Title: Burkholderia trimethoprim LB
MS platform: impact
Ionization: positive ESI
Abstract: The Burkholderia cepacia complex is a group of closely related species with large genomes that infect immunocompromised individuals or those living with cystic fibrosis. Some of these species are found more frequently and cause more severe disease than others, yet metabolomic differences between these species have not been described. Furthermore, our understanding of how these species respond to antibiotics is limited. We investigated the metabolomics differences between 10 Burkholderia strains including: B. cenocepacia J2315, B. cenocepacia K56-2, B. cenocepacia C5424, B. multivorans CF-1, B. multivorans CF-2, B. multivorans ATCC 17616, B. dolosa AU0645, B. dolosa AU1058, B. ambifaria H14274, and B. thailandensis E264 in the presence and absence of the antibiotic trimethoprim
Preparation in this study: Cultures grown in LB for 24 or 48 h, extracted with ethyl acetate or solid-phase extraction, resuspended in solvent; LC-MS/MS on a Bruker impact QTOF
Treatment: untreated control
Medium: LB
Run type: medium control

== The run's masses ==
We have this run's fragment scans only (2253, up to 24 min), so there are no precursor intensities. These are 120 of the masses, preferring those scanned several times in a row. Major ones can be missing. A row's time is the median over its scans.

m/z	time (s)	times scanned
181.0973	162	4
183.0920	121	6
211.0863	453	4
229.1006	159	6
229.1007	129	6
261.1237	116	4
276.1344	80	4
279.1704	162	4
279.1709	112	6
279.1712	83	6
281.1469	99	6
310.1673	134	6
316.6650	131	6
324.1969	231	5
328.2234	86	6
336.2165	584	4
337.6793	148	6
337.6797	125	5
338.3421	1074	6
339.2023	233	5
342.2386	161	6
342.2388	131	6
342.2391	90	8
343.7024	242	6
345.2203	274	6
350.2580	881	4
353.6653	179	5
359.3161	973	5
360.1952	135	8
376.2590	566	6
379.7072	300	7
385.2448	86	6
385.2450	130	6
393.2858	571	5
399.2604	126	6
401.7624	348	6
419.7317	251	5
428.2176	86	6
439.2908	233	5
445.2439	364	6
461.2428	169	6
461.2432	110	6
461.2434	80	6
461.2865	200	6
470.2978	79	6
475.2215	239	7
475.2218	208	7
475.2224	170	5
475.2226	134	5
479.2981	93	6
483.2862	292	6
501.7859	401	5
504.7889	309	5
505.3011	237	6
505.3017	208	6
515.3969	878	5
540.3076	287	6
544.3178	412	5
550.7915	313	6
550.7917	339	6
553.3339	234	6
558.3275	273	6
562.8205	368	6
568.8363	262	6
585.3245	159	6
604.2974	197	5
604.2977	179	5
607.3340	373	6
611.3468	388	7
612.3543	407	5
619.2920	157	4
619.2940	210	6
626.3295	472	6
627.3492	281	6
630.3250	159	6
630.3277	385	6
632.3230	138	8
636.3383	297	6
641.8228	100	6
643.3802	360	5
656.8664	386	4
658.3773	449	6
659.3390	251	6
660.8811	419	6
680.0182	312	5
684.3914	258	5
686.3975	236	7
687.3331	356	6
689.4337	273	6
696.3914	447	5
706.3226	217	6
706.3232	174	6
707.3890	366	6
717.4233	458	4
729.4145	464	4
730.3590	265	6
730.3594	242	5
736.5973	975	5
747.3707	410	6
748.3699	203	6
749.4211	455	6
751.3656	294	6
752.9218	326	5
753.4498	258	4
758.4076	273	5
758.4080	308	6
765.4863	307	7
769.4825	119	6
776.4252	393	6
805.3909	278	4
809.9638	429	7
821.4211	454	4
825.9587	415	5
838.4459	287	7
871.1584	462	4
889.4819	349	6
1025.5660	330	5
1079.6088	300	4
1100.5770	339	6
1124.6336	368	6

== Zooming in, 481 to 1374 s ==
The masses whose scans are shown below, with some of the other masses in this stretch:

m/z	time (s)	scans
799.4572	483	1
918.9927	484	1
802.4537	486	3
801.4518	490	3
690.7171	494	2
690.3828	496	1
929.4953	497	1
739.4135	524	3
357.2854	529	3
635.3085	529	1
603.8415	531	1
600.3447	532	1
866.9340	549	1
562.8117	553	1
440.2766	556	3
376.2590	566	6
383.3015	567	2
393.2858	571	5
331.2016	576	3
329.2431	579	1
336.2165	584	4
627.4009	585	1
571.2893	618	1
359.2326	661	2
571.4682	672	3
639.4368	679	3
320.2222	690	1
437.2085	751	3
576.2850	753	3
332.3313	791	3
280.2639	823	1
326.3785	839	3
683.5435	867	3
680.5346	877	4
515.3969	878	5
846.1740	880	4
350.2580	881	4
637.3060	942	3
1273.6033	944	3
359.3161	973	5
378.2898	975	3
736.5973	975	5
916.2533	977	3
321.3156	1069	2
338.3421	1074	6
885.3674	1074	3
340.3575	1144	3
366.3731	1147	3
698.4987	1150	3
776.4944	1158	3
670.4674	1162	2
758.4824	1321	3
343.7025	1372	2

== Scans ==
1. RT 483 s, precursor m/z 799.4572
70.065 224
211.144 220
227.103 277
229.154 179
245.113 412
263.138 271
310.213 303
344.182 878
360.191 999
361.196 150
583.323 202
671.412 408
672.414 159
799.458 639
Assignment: Fragments with one fitting formula: 70.065 C4H8N+. Possible markers: 70.065 (proline immonium).

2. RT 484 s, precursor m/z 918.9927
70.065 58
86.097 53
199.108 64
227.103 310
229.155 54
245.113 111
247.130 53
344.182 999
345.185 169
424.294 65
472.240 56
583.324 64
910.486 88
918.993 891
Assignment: Fragments with one fitting formula: 86.097 C5H12N+, 70.065 C4H8N+.

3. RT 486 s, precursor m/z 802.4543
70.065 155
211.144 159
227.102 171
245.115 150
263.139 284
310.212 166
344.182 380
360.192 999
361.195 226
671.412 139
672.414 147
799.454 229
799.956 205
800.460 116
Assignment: Fragments with one fitting formula: 70.065 C4H8N+. Possible markers: 70.065 (proline immonium).

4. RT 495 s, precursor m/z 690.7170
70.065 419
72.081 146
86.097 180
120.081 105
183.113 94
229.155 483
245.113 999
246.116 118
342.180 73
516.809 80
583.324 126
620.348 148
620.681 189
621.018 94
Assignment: Fragments with one fitting formula: 86.097 C5H12N+, 72.081 C4H10N+, 70.065 C4H8N+. Possible markers: 86.097 (leucine or isoleucine immonium), 70.065 (proline immonium).

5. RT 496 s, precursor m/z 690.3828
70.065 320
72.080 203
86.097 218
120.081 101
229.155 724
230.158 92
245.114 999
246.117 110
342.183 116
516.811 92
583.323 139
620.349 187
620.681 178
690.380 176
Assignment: Fragments with one fitting formula: 86.097 C5H12N+, 72.080 C4H10N+, 70.065 C4H8N+. Possible markers: 86.097 (leucine or isoleucine immonium), 70.065 (proline immonium).

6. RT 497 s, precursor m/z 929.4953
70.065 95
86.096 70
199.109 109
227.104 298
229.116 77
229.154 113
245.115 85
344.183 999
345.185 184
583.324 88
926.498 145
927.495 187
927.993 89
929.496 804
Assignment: Fragments with one fitting formula: 86.096 C5H12N+, 70.065 C4H8N+.

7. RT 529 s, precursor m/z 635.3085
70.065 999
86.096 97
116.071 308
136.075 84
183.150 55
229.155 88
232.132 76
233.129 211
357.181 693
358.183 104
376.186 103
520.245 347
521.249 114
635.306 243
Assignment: Likely formula C34H42N4O8 ([M+H]+, ion C34H43N4O8+).
Fragment ions: m/z 70.065 C4H8N+ | m/z 86.096 C5H12N+ | m/z 116.071 C5H10NO2+ | m/z 136.075 C8H10NO+ | m/z 229.155 C11H21N2O3+ | m/z 233.129 C13H17N2O2+ | m/z 357.181 C20H25N2O4+ | m/z 376.186 C19H26N3O5+ | m/z 520.245 C29H34N3O6+ | m/z 635.306 precursor

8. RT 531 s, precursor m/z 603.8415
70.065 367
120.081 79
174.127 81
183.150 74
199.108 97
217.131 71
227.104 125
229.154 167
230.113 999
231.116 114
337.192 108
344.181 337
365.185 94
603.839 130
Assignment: Fragments with one fitting formula: 174.127 C12H16N+, 70.065 C4H8N+. Possible markers: 70.065 (proline immonium).

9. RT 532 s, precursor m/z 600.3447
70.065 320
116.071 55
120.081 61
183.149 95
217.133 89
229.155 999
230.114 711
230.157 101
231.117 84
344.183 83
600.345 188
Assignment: Fragments with one fitting formula: 116.071 C5H10NO2+, 70.065 C4H8N+. Possible markers: 70.065 (proline immonium).

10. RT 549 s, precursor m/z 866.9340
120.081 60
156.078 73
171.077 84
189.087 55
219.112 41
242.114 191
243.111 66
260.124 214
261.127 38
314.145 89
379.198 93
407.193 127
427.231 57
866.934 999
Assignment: Unknown.

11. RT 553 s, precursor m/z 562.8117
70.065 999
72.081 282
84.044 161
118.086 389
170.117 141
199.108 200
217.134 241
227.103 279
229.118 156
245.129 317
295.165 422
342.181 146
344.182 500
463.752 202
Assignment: Fragments with one fitting formula: 118.086 C5H12NO2+, 84.044 C4H6NO+, 72.081 C4H10N+, 70.065 C4H8N+. Possible markers: 84.044 (glutamate or glutamine fragment), 70.065 (proline immonium).

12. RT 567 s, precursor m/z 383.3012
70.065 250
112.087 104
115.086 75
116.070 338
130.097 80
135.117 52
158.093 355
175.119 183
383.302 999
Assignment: A weak lead: FA 14:1 amide of arginine, C20H38N4O3, [M+H]+.
Fragment ions: m/z 70.065 C4H8N+ | m/z 112.087 C5H10N3+ | m/z 115.086 C5H11N2O+ | m/z 116.070 C5H10NO2+ | m/z 130.097 C5H12N3O+ | m/z 135.117 C10H15+ | m/z 158.093 C6H12N3O2+ | m/z 175.119 C6H15N4O2+ | m/z 383.302 precursor

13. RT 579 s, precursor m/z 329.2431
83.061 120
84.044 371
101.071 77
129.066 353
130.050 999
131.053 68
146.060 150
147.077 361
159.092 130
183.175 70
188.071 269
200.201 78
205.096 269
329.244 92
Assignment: Likely 5-amino-2-(dodecanoylamino)-5-oxopentanoic acid, CCCCCCCCCCCC(=O)NC(CCC(N)=O)C(=O)O or a close isomer (C17H32N2O4, [M+H]+). Class: Carboxylic acids and derivatives.
Fragment ions: m/z 83.061 C4H7N2+ | m/z 84.044 C4H6NO+ | m/z 101.071 C4H9N2O+ | m/z 129.066 C5H9N2O2+ | m/z 130.050 C5H8NO3+ | m/z 146.060 C9H8NO+ | m/z 147.077 C5H11N2O3+ | m/z 159.092 C10H11N2+ | m/z 183.175 C12H23O+ | m/z 200.201 C12H26NO+ | m/z 329.244 precursor

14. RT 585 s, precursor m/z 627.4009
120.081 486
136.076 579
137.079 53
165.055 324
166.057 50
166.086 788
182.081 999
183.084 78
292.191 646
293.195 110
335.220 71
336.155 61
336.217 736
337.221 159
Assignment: Best ion formula, uncertain: C36H55N2O7+.
Fragment ions: m/z 136.076 C8H10NO+ | m/z 165.055 C9H9O3+ | m/z 166.086 C9H12NO2+ | m/z 182.081 C9H12NO3+ | m/z 292.191 C17H26NO3+ | m/z 336.217 C19H30NO4+

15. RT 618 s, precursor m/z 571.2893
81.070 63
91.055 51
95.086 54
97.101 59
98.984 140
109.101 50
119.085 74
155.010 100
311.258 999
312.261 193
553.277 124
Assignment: A weak lead: LPI 16:1, C25H47O12P, [M+H]+.
Fragment ions: m/z 81.070 C6H9+ | m/z 91.055 C7H7+ | m/z 95.086 C7H11+ | m/z 97.101 C7H13+ | m/z 98.984 H4O4P+ | m/z 109.101 C8H13+ | m/z 119.085 C9H11+ | m/z 155.010 C3H8O5P+ | m/z 311.258 C19H35O3+ | m/z 553.277 C25H46O11P+ (H2O lost)

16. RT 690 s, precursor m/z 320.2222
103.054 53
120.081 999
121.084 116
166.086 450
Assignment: [M+H]+ of C19H29NO3, probably Phe-C10:0, CCCCCCCCCC(=O)NC(Cc1ccccc1)C(=O)O.
Possible structures for C19H29NO3 [M+H]+ (probability): Phe-C10:0, CCCCCCCCCC(=O)NC(Cc1ccccc1)C(=O)O (78%) | other (22%)
Fragment ions: m/z 103.054 C8H7+ | m/z 166.086 C9H12NO2+

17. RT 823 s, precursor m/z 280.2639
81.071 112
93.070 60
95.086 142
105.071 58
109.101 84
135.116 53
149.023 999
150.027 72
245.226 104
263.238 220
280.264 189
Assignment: Best ion formula, uncertain: C18H34NO+. Some main peaks are unassigned, so the spectrum may be mixed.

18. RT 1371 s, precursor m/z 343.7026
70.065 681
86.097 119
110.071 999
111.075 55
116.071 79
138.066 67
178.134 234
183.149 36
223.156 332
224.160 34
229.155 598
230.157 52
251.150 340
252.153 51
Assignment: Fragments with one fitting formula: 138.066 C6H8N3O+, 116.071 C5H10NO2+, 110.071 C5H8N3+, 86.097 C5H12N+, 70.065 C4H8N+. Possible markers: 110.071 (histidine immonium), 70.065 (proline immonium).

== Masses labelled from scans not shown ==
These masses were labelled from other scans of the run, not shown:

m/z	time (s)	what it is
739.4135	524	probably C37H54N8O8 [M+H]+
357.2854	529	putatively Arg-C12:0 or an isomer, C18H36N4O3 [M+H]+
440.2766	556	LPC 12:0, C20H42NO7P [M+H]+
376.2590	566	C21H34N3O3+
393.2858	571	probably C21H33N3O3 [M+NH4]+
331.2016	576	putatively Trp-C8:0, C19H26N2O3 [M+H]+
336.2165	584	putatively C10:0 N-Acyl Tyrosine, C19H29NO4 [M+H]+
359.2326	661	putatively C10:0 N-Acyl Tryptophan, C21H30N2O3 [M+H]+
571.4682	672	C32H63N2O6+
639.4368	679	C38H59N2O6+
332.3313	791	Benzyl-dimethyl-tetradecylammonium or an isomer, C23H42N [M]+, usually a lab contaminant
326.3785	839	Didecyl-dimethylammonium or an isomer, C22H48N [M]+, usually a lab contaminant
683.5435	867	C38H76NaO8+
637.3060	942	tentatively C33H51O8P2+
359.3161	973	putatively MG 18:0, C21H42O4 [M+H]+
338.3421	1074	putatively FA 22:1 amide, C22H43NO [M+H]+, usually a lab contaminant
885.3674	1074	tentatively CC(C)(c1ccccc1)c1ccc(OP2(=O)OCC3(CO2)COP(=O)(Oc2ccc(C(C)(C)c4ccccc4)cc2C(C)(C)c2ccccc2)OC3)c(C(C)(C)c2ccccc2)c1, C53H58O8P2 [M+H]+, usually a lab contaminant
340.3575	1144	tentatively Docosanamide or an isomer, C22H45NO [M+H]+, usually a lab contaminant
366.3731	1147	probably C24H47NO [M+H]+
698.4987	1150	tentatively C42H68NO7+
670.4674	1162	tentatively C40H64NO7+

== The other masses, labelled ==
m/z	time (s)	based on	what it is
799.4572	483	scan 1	unknown
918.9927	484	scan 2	unknown
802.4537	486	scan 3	unknown
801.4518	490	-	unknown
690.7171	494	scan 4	unknown
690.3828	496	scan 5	unknown
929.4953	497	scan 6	unknown
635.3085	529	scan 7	probably C34H42N4O8 [M+H]+
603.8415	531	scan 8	unknown
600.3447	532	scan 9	unknown
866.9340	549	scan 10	unknown
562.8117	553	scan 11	unknown
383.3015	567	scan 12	tentatively FA 14:1 amide of arginine, C20H38N4O3 [M+H]+
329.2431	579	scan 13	likely 5-amino-2-(dodecanoylamino)-5-oxopentanoic acid or an isomer, C17H32N2O4 [M+H]+
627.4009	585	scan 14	tentatively C36H55N2O7+
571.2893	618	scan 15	tentatively LPI 16:1, C25H47O12P [M+H]+
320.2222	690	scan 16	likely Phe-C10:0, C19H29NO3 [M+H]+
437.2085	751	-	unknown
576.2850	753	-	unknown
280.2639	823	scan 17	tentatively C18H34NO+ (the spectrum may be mixed)
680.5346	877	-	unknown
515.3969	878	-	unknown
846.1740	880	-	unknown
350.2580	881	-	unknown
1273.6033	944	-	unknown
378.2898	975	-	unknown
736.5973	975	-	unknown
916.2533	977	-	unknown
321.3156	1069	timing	probably [M+H-NH3]+ of the molecule that gives 338.3421 (putatively FA 22:1 amide), usually a lab contaminant
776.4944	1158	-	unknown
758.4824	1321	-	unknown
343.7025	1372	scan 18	unknown

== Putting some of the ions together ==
- At 1074 s, 2 masses probably come from one molecule, putatively FA 22:1 amide (C22H43NO), usually a lab contaminant: 338.3421 [M+H]+ and 321.3156 [M+H-NH3]+.